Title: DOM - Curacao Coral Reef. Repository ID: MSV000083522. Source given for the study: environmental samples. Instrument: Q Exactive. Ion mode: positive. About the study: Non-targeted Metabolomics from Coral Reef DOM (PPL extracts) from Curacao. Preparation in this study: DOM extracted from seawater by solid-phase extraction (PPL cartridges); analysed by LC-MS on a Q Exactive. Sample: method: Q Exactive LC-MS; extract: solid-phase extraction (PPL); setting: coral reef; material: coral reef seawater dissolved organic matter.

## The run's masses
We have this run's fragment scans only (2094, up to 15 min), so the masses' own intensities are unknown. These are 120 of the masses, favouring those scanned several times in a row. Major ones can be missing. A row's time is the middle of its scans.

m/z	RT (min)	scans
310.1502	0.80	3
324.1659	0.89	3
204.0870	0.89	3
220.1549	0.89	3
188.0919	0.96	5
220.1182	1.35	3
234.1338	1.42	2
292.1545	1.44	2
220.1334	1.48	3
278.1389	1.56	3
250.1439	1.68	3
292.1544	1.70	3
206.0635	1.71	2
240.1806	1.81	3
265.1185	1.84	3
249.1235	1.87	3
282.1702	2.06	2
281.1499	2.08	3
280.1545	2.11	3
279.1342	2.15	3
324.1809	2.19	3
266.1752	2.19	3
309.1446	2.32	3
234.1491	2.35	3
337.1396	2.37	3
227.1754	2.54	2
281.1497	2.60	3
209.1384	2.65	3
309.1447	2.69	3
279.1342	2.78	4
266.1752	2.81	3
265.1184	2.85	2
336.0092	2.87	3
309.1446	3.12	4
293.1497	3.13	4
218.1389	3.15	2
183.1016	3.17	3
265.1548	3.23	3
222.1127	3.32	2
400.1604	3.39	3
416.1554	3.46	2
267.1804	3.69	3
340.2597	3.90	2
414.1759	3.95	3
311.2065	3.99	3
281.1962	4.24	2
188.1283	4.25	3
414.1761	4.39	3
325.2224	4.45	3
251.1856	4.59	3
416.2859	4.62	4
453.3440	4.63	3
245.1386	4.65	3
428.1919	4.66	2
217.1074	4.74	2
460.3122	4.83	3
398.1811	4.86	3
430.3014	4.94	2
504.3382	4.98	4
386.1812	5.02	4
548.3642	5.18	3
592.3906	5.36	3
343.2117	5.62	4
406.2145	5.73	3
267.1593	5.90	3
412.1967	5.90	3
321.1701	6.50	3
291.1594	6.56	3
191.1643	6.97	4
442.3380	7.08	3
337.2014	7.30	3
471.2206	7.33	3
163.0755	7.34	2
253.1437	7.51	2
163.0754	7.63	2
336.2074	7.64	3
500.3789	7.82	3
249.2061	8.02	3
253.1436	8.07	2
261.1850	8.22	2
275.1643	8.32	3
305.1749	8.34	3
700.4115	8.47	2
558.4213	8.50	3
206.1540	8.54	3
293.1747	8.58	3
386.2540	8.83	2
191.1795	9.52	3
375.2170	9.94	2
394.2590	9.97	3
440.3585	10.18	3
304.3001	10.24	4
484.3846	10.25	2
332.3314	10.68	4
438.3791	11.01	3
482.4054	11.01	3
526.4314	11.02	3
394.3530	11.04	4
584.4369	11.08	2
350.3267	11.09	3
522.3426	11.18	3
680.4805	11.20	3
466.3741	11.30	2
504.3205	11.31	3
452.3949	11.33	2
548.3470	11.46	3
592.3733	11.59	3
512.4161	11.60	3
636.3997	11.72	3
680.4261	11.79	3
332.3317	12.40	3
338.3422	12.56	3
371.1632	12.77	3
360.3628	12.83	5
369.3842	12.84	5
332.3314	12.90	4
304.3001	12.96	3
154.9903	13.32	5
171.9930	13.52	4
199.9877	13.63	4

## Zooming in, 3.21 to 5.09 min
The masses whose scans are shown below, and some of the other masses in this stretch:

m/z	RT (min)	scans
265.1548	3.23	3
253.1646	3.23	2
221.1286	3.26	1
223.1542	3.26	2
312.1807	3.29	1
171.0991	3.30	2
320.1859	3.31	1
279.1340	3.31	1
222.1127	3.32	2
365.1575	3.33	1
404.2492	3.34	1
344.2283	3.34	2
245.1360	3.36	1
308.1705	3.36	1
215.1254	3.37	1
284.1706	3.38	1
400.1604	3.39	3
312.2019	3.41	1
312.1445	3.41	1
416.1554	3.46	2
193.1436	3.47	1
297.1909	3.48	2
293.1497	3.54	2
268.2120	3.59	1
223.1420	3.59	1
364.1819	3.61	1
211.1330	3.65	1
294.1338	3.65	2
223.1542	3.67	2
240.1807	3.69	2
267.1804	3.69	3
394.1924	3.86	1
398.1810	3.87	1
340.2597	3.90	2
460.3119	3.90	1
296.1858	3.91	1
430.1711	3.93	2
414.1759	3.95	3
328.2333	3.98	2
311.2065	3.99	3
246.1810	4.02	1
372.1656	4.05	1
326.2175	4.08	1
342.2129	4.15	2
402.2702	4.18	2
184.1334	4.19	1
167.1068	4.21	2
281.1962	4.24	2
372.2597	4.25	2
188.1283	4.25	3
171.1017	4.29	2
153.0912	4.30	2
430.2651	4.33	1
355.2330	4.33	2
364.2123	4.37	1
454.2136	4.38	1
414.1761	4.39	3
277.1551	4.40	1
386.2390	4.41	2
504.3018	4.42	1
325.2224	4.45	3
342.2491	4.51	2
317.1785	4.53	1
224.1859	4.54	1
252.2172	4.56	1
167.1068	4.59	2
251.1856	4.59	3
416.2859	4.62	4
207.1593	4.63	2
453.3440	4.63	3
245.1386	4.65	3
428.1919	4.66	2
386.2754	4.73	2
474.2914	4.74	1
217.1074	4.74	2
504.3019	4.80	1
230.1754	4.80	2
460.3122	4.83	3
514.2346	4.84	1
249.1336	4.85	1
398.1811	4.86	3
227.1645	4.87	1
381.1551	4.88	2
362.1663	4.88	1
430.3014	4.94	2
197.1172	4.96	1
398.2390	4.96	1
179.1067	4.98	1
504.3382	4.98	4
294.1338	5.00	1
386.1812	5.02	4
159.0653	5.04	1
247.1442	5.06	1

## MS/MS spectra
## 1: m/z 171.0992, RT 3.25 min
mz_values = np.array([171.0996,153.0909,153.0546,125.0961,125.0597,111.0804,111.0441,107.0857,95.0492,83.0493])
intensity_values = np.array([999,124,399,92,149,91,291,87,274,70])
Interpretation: Ion formula C7H16NaO3+; adduct and structure open. This ion alone may not settle the call.

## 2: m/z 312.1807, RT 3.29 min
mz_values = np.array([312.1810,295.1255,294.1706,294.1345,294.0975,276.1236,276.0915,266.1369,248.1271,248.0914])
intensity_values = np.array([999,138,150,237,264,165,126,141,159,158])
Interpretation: Likely calcium adduct ion: CaC10H30N3O5+. Estimated probability 0.55.

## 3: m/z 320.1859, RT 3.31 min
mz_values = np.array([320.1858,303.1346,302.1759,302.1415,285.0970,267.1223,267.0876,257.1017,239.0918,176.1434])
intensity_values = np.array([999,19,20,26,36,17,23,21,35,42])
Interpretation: Ion formula C18H26NO4+; adduct and structure open. This scan alone may not settle the call. Estimated probability 0.96.
Possible structures for C18H25NO4 [M+H]+ (probability):
- CC1=CC(C2CCC3N2CCCCC32CC(C)C(=O)O2)OC1=O: 0.16
- CC(C)(C)c1ccc(CC(NC(=O)C2CCOC2)C(=O)O)cc1: 0.03
- something else: 0.81
Peaks:
- 176.1434: C12H18N+
- 302.1759: C18H24NO3+ (H2O lost)
- 320.1858: C18H26NO4+ precursor

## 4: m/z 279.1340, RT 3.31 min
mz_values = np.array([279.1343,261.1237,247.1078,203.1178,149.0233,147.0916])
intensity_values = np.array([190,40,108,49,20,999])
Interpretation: [M+H]+ of C14H18N2O4, probably alpha-ribazole, Cc1cc2ncn(C3OC(CO)C(O)C3O)c2cc1C. Estimated probability 0.81.
Possible structures for C14H18N2O4 [M+H]+ (probability):
- alpha-ribazole, Cc1cc2ncn(C3OC(CO)C(O)C3O)c2cc1C: 0.81
- something else: 0.19
Peaks:
- 147.0916: C9H11N2+ (piece *n1cnc2cc(C)c(C)cc21)
- 203.1178: C12H15N2O+ (C2H4O3 lost)
- 247.1078: C13H15N2O3+ (CH4O lost)
- 279.1343: C14H19N2O4+ precursor

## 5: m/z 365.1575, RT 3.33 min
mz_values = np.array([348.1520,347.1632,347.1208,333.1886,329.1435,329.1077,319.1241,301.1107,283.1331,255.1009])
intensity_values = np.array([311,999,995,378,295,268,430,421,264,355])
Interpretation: Ion formula C14H30KO8+; adduct and structure open. This ion alone may not settle the call.

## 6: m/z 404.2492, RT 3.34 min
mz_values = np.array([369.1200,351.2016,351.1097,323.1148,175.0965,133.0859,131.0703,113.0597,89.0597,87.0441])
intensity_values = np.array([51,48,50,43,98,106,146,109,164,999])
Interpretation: Ion formula probably C16H38NO10+. This ion alone may not settle the call. Estimated probability 0.72.
Peaks:
- 87.0441: C4H7O2+
- 89.0597: C4H9O2+
- 113.0597: C6H9O2+
- 131.0703: C6H11O3+
- 133.0859: C6H13O3+
- 175.0965: C8H15O4+
- 351.2016: C16H31O8+ (2 H2O + NH3 lost)

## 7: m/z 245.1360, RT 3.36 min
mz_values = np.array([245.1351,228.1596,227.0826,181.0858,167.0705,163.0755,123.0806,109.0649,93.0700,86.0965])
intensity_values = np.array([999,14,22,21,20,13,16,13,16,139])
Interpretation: Fragments with one fitting formula: 93.0700 C7H9+, 86.0965 C5H12N+.

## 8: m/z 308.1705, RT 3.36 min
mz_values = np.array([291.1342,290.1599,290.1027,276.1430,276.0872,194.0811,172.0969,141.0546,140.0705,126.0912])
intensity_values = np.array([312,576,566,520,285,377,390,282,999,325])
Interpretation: Ion formula probably C13H26NO7+. Estimated probability 0.84.
Peaks:
- 126.0912: C7H12NO+
- 140.0705: C7H10NO2+
- 141.0546: C7H9O3+
- 172.0969: C8H14NO3+
- 194.0811: C10H12NO3+
- 290.1599: C13H24NO6+ (H2O lost)

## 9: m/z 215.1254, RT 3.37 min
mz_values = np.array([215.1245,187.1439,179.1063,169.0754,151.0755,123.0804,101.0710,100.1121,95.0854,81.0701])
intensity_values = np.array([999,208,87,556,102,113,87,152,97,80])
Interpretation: Ion formula C9H20NaO4+; adduct and structure open. This ion alone may not settle the call.

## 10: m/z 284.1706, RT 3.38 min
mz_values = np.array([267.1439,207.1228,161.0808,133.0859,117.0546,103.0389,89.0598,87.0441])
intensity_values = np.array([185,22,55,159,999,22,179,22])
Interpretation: Tentatively COC(=O)COCCOCCOCCOCCO (C11H22O7, [M+NH4]+). Estimated probability 0.69.
Possible structures for C11H22O7 [M+NH4]+ (probability):
- COC(=O)COCCOCCOCCOCCO: 0.69
- something else: 0.31
Peaks:
- 89.0598: C4H9O2+
- 117.0546: C5H9O3+
- 133.0859: C6H13O3+
- 267.1439: C11H23O7+ (NH3 lost)

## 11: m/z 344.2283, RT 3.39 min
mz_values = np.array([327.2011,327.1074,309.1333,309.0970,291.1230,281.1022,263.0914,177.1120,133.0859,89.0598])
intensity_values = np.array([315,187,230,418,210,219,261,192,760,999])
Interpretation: [M+NH4]+ of C14H30O8; probably heptaethylene glycol, OCCOCCOCCOCCOCCOCCOCCO or a near isomer.

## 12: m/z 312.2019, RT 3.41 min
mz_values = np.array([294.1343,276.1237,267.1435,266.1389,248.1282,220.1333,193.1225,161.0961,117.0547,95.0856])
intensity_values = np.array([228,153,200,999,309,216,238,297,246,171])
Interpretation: Ion formula C13H30NO7+; adduct and structure open. This scan alone may not settle the call.

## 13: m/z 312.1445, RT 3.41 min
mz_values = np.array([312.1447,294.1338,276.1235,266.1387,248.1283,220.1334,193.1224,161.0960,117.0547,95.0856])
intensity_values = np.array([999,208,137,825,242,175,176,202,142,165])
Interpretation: C15H22NO6+; most likely C15H21NO6 as [M+H]+. No structure assigned. Estimated probability 0.98.
Possible structures for C15H21NO6 [M+H]+ (probability):
- Domoic acid, CC(=CC=CC(C)C(=O)O)C1CNC(C(=O)O)C1CC(=O)O: 0.11
- something else: 0.89
Peaks:
- 95.0856: C7H11+
- 117.0547: C5H9O3+
- 161.0960: C11H13O+
- 193.1224: C12H17O2+
- 220.1334: C13H18NO2+ (C2H4O4 lost)
- 248.1283: C14H18NO3+ (CH2O2 + H2O lost)
- 266.1387: C14H20NO4+ (CH2O2 lost)
- 276.1235: C15H18NO4+ (2 H2O lost)
- 294.1338: C15H20NO5+ (H2O lost)
- 312.1447: C15H22NO6+ precursor

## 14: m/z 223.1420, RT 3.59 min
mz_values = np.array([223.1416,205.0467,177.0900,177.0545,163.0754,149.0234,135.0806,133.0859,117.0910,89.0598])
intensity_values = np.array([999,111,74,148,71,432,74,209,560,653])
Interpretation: Ion formula probably C10H20N2NaO2+. This ion alone may not settle the call. Estimated probability 0.79.
Peaks:
- 117.0910: C6H13O2+
- 135.0806: C9H11O+
- 223.1416: C10H20N2NaO2+ precursor

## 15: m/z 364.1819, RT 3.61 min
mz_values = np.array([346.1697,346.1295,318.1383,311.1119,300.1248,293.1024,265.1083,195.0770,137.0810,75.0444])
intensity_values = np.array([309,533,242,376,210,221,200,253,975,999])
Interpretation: Fragments with one fitting formula: 137.0810 C5H13O4+, 75.0444 C3H7O2+.

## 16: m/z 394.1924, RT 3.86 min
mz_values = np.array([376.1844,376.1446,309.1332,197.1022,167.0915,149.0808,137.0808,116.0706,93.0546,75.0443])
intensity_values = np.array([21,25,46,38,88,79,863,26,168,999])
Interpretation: Fragments with one fitting formula: 167.0915 C6H15O5+, 149.0808 C6H13O4+, 137.0808 C5H13O4+, 93.0546 C3H9O3+, 75.0443 C3H7O2+.

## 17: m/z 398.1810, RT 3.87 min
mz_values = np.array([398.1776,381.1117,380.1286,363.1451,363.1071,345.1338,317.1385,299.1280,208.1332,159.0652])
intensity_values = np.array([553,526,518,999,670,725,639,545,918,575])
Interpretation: Fragments with one fitting formula: 159.0652 C7H11O4+.

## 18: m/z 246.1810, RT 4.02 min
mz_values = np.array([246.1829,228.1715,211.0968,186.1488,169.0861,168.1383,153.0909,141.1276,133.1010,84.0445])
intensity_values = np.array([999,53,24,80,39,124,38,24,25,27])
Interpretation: Tentative formulas, best first: C11H24N3O3+ 0.80. If right, neutral C11H23N3O3, [M+H]+. Under C11H24N3O3+: fragment formulas: 228.1715 C11H22N3O2+, 186.1488 C10H20NO2+, 168.1383 C10H18NO+, 153.0909 C9H13O2+, 141.1276 C9H17O+, 133.1010 C10H13+, 84.0445 C4H6NO+.

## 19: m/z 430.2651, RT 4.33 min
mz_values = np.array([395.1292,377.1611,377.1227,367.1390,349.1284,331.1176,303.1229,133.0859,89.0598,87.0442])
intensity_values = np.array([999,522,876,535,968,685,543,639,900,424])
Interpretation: C18H40NO10+; most likely C18H36O10 as [M+NH4]+. No structure assigned. Much of the strong signal is not assigned to this ion.

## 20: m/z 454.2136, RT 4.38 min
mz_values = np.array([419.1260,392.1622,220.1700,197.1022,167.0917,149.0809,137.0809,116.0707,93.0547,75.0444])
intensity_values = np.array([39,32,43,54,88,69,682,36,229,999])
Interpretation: Ion formula probably C15H36NO14+. Estimated probability 0.67.
Peaks:
- 75.0444: C3H7O2+
- 93.0547: C3H9O3+
- 137.0809: C5H13O4+
- 149.0809: C6H13O4+
- 167.0917: C6H15O5+
- 197.1022: C7H17O6+
- 220.1700: C14H22NO+

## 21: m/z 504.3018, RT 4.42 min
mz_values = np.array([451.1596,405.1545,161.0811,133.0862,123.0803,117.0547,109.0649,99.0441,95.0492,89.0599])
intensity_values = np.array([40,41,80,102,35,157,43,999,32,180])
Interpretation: C21H46NO12+; most likely C21H42O12 as [M+NH4]+. No structure assigned. Estimated probability 0.90. Class: Carboxylic acids and derivatives.
Possible structures for C21H42O12 [M+NH4]+ (probability):
- O=C(O)CCOCCOCCOCCOCCOCCOCCOCCOCCOCCO: 0.26
- O=C(CCOCCOCCOCCOCCOCCOCCOCCOCCO)OCCO (in silico): 0.07
- something else: 0.67
Peaks:
- 89.0599: C4H9O2+
- 99.0441: C5H7O2+
- 109.0649: C7H9O+
- 117.0547: C5H9O3+
- 133.0862: C6H13O3+
- 161.0811: C7H13O4+

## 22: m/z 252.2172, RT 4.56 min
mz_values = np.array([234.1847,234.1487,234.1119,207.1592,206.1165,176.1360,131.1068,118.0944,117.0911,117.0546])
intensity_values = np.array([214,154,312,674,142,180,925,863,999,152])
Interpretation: C12H30NO4+; most likely C12H26O4 as [M+NH4]+. No structure assigned. Estimated probability 0.85.
Peaks:
- 117.0546: C5H9O3+
- 117.0911: C6H13O2+
- 131.1068: C7H15O2+
- 207.1592: C10H23O4+ (C2H7N lost)

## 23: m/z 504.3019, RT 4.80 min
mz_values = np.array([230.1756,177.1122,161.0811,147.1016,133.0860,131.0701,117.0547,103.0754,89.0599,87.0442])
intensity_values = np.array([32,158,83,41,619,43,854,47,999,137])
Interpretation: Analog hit: undecaethylene glycol | OCCOCCOCCOCCOCCOCCOCCOCCOCCOCCOCCO | [M+NH4]+ | delta -16.0313 | -CH4. Likely C21H42O12, observed as [M+NH4]+. Treat the relationship as a lead only.
Peaks:
- 87.0442: C4H7O2+
- 89.0599: C4H9O2+
- 117.0547: C5H9O3+
- 131.0701: C6H11O3+
- 133.0860: C6H13O3+
- 161.0811: C7H13O4+
- 177.1122: C8H17O4+

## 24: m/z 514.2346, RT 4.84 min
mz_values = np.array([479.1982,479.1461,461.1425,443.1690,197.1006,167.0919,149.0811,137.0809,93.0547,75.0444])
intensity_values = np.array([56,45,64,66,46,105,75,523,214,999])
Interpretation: Ion formula probably C17H40NO16+. Estimated probability 0.67.
Peaks:
- 75.0444: C3H7O2+
- 93.0547: C3H9O3+
- 137.0809: C5H13O4+
- 149.0811: C6H13O4+
- 167.0919: C6H15O5+
- 479.1982: C17H35O15+ (H2O + NH3 lost)

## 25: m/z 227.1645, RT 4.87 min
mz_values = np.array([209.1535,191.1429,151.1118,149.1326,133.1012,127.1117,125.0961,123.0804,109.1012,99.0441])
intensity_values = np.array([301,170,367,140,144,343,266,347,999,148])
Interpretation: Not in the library, but it fragments like 7-methylidene-10-oxo-4-propan-2-ylundec-5-enoic acid (C=C(C=CC(CCC(=O)O)C(C)C)CCC(C)=O) offset by -26.0157 = -C2H2. That gives C13H22O3 ([M+H]+). The link is tentative.
Peaks:
- 99.0441: C5H7O2+
- 109.1012: C8H13+
- 123.0804: C8H11O+
- 127.1117: C8H15O+
- 133.1012: C10H13+
- 149.1326: C11H17+ (C2H6O3 lost)
- 151.1118: C10H15O+ (C3H8O2 lost)
- 191.1429: C13H19O+ (2 H2O lost)
- 209.1535: C13H21O2+ (H2O lost)

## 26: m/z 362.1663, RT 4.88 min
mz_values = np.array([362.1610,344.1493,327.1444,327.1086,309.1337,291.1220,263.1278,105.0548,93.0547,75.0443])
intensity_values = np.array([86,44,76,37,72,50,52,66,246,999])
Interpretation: C12H28NO11+; most likely C12H24O11 as [M+NH4]+. No structure assigned. Estimated probability 0.74.
Peaks:
- 75.0443: C3H7O2+
- 93.0547: C3H9O3+
- 105.0548: C4H9O3+

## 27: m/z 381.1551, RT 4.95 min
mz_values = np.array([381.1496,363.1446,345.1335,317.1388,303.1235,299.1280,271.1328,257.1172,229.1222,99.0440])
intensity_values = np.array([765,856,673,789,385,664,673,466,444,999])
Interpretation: Ion formula C19H25O8+; adduct and structure open. Estimated probability 1.00.
Peaks:
- 99.0440: C5H7O2+
- 229.1222: C15H17O2+
- 257.1172: C16H17O3+
- 271.1328: C17H19O3+
- 299.1280: C18H19O4+
- 303.1235: C17H19O5+ (C2H6O3 lost)
- 317.1388: C18H21O5+ (CH2O2 + H2O lost)
- 345.1335: C19H21O6+ (2 H2O lost)
- 363.1446: C19H23O7+ (H2O lost)

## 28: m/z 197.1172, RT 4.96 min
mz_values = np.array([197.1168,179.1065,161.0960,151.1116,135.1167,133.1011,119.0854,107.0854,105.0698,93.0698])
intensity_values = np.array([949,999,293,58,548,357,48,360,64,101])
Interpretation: Neutral formula C11H16O3 ([M+H]+); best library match Loliolide, SMILES CC1(C)CC(O)CC2(C)OC(=O)C=C12. A positional isomer or stereoisomer could give the same spectrum.
Peaks:
- 93.0698: C7H9+
- 105.0698: C8H9+ (C3H8O3 lost)
- 107.0854: C8H11+ (C3H6O3 lost)
- 119.0854: C9H11+ (C2H6O3 lost)
- 133.1011: C10H13+ (CH2O2 + H2O lost)
- 135.1167: C10H15+ (CH2O3 lost)
- 151.1116: C10H15O+ (CH2O2 lost)
- 161.0960: C11H13O+ (2 H2O lost)
- 179.1065: C11H15O2+ (H2O lost)
- 197.1168: C11H17O3+ precursor

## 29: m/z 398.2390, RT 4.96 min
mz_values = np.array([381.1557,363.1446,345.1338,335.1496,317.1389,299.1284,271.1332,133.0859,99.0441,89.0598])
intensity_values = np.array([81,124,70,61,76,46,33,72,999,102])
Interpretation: C17H36NO9+; most likely C17H32O9 as [M+NH4]+. No structure assigned. Estimated probability 0.96.
Possible structures for C17H32O9 [M+NH4]+ (probability):
- C=CC(=O)OCCOCCOCCOCCOCCOCCOCCO: 0.44
- something else: 0.56
Peaks:
- 89.0598: C4H9O2+
- 99.0441: C5H7O2+
- 133.0859: C6H13O3+

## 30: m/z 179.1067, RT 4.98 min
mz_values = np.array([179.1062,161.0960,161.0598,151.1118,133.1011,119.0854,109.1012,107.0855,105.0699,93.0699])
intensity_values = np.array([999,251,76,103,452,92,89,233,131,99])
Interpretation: Comes out with scan 28, and together they fit one molecule, C11H16O3, as [M+H]+ there and [M+H-H2O]+ here. So this ion is probably C11H15O2+.
Peaks:
- 93.0699: C7H9+ (C4H6O2 lost)
- 105.0699: C8H9+ (C3H6O2 lost)
- 107.0855: C8H11+ (C3H4O2 lost)
- 109.1012: C8H13+ (C3H2O2 lost)
- 119.0854: C9H11+ (C2H4O2 lost)
- 133.1011: C10H13+ (CH2O2 lost)
- 151.1118: C10H15O+ (CO lost)
- 161.0960: C11H13O+ (H2O lost)
- 179.1062: C11H15O2+ precursor

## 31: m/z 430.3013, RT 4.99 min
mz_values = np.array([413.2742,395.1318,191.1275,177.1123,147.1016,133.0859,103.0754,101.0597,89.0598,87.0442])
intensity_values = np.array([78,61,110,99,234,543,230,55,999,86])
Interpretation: C19H44NO9+; most likely C19H40O9 as [M+NH4]+. No structure assigned. Estimated probability 0.99.
Peaks:
- 87.0442: C4H7O2+
- 89.0598: C4H9O2+
- 101.0597: C5H9O2+
- 103.0754: C5H11O2+
- 133.0859: C6H13O3+
- 147.1016: C7H15O3+
- 177.1123: C8H17O4+
- 191.1275: C9H19O4+
- 413.2742: C19H41O9+ (NH3 lost)

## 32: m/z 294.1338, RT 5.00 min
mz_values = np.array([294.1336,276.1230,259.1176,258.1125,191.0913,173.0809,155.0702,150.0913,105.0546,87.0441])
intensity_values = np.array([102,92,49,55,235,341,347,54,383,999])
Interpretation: Ion formula C15H20NO5+; adduct and structure open. Estimated probability 1.00.
Peaks:
- 87.0441: C4H7O2+
- 105.0546: C4H9O3+
- 150.0913: C9H12NO+
- 155.0702: C8H11O3+
- 173.0809: C8H13O4+
- 191.0913: C8H15O5+
- 258.1125: C15H16NO3+ (2 H2O lost)
- 276.1230: C15H18NO4+ (H2O lost)
- 294.1336: C15H20NO5+ precursor

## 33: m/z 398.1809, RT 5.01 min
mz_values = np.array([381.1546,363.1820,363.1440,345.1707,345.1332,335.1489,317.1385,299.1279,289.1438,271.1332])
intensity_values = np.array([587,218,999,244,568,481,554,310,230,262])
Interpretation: C19H28NO8+; most likely C19H24O8 as [M+NH4]+. No structure assigned. Estimated probability 0.97.
Peaks:
- 271.1332: C17H19O3+
- 289.1438: C17H21O4+
- 299.1279: C18H19O4+
- 317.1385: C18H21O5+
- 335.1489: C18H23O6+ (CH5NO2 lost)
- 345.1332: C19H21O6+ (2 H2O + NH3 lost)
- 363.1440: C19H23O7+ (H2O + NH3 lost)
- 381.1546: C19H25O8+ (NH3 lost)

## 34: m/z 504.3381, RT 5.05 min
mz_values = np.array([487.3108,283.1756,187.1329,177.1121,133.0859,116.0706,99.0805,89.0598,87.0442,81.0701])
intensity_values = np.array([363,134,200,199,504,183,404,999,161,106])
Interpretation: C22H50NO11+; most likely C22H46O11 as [M+NH4]+. No structure assigned. Estimated probability 0.98.
Peaks:
- 81.0701: C6H9+
- 87.0442: C4H7O2+
- 89.0598: C4H9O2+
- 99.0805: C6H11O+
- 133.0859: C6H13O3+
- 177.1121: C8H17O4+
- 187.1329: C10H19O3+
- 283.1756: C12H27O7+
- 487.3108: C22H47O11+ (NH3 lost)

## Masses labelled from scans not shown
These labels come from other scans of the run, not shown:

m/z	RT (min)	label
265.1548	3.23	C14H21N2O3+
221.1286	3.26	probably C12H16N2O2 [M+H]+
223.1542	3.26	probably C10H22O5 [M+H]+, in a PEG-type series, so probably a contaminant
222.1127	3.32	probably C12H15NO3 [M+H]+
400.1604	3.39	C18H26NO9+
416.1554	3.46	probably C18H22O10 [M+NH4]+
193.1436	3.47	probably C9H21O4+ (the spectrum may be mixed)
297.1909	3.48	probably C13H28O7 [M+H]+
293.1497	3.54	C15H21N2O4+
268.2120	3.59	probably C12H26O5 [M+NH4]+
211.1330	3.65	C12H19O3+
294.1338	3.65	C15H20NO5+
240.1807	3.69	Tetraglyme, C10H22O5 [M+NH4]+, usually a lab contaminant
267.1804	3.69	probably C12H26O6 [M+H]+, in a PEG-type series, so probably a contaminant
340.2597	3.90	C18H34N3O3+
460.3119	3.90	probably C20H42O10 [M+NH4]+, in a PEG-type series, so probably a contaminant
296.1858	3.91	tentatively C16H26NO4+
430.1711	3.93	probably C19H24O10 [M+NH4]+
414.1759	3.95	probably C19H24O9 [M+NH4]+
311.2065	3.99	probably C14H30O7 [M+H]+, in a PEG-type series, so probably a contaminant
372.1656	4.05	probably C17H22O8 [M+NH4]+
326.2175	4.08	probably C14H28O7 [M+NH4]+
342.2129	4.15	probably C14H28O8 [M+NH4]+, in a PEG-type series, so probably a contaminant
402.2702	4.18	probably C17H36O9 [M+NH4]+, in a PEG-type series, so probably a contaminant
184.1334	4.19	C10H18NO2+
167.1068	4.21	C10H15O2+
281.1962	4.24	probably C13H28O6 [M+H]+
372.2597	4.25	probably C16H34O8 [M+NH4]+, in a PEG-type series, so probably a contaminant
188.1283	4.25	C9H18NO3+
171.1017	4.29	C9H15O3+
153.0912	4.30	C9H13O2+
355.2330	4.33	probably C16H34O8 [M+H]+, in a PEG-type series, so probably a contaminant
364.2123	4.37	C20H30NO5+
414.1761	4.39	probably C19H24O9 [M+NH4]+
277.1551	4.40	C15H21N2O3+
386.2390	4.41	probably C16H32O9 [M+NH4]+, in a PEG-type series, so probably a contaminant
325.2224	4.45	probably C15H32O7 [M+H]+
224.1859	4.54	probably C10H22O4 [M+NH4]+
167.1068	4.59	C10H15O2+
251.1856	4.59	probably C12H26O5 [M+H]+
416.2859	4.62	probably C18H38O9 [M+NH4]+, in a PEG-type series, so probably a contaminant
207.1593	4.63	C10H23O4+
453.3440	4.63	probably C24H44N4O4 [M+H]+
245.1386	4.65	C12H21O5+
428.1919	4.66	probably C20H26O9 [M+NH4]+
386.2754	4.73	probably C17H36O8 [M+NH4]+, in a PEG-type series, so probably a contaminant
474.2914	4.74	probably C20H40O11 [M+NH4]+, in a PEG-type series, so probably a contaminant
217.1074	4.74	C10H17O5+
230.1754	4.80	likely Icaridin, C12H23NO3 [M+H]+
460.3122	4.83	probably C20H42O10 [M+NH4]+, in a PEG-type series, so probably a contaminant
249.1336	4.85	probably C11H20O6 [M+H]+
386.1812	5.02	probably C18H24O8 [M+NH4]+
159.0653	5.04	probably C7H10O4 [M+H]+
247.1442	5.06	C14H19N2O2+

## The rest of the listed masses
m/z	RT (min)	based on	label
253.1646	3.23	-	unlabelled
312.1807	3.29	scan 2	probably a calcium adduct ion
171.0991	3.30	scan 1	probably C7H16NaO3+
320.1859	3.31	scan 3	probably C18H26NO4+
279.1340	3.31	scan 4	likely alpha-ribazole, C14H18N2O4 [M+H]+
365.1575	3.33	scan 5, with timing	probably [M+K]+ of the molecule that gives 344.2283 (likely heptaethylene glycol or an isomer), usually a lab contaminant
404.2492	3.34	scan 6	tentatively C16H38NO10+, in a PEG-type series, so probably a contaminant
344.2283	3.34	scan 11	likely heptaethylene glycol or an isomer, C14H30O8 [M+NH4]+, usually a lab contaminant
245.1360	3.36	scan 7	unlabelled
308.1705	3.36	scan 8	tentatively C13H26NO7+
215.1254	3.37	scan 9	probably C9H20NaO4+
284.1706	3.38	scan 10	tentatively COC(=O)COCCOCCOCCOCCO, C11H22O7 [M+NH4]+, usually a lab contaminant
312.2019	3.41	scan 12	probably C13H30NO7+
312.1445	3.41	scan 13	probably C15H21NO6 [M+H]+
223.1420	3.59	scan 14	tentatively C10H20N2NaO2+
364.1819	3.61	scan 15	unlabelled
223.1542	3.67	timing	probably [M+H]+ of the molecule that gives 240.1807 (Tetraglyme), usually a lab contaminant
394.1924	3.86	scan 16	unlabelled
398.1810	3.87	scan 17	unlabelled
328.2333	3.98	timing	probably [M+NH4]+ of the molecule that gives 311.2065 (C14H30O7), in a PEG-type series, so probably a contaminant
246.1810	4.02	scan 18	unlabelled
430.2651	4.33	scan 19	probably C18H36O10 [M+NH4]+ (the spectrum may be mixed), in a PEG-type series, so probably a contaminant
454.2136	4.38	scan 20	tentatively C15H36NO14+
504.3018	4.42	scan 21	probably C21H42O12 [M+NH4]+, in a PEG-type series, so probably a contaminant
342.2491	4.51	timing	probably [M+NH4]+ of the molecule that gives 325.2224 (C15H32O7)
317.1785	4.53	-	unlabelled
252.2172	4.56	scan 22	probably C12H26O4 [M+NH4]+
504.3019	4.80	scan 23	probably C21H42O12 [M+NH4]+, in a PEG-type series, so probably a contaminant
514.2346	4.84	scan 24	tentatively C17H40NO16+
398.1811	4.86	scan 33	probably C19H24O8 [M+NH4]+
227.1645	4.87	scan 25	probably C13H22O3 [M+H]+
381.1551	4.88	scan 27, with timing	probably [M+H]+ of the molecule that gives 398.1811 (C19H24O8)
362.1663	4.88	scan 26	probably C12H24O11 [M+NH4]+
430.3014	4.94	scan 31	probably C19H40O9 [M+NH4]+, in a PEG-type series, so probably a contaminant
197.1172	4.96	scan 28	putatively Loliolide, C11H16O3 [M+H]+
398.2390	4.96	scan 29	probably C17H32O9 [M+NH4]+
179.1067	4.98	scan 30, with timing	probably [M+H-H2O]+ of the molecule that gives 197.1172 (putatively Loliolide)
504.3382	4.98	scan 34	probably C22H46O11 [M+NH4]+, in a PEG-type series, so probably a contaminant
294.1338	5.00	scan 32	C15H20NO5+

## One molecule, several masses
- At 3.34 min, 2 masses probably come from one molecule, likely heptaethylene glycol or an isomer (C14H30O8), usually a lab contaminant: 344.2283 [M+NH4]+ and 365.1575 [M+K]+.
- At 3.69 min, 2 masses probably come from one molecule, Tetraglyme (C10H22O5), usually a lab contaminant: 240.1807 [M+NH4]+ and 223.1542 [M+H]+.
- At 3.99 min, 2 masses probably come from one molecule, C14H30O7, in a PEG-type series, so probably a contaminant: 311.2065 [M+H]+ and 328.2333 [M+NH4]+.
- At 4.45 min, 2 masses probably come from one molecule, C15H32O7: 325.2224 [M+H]+ and 342.2491 [M+NH4]+.
- At 4.86 min, 2 masses probably come from one molecule, C19H24O8: 398.1811 [M+NH4]+ and 381.1551 [M+H]+.
- At 4.96 min, 2 masses probably come from one molecule, putatively Loliolide (C11H16O3): 197.1172 [M+H]+ and 179.1067 [M+H-H2O]+.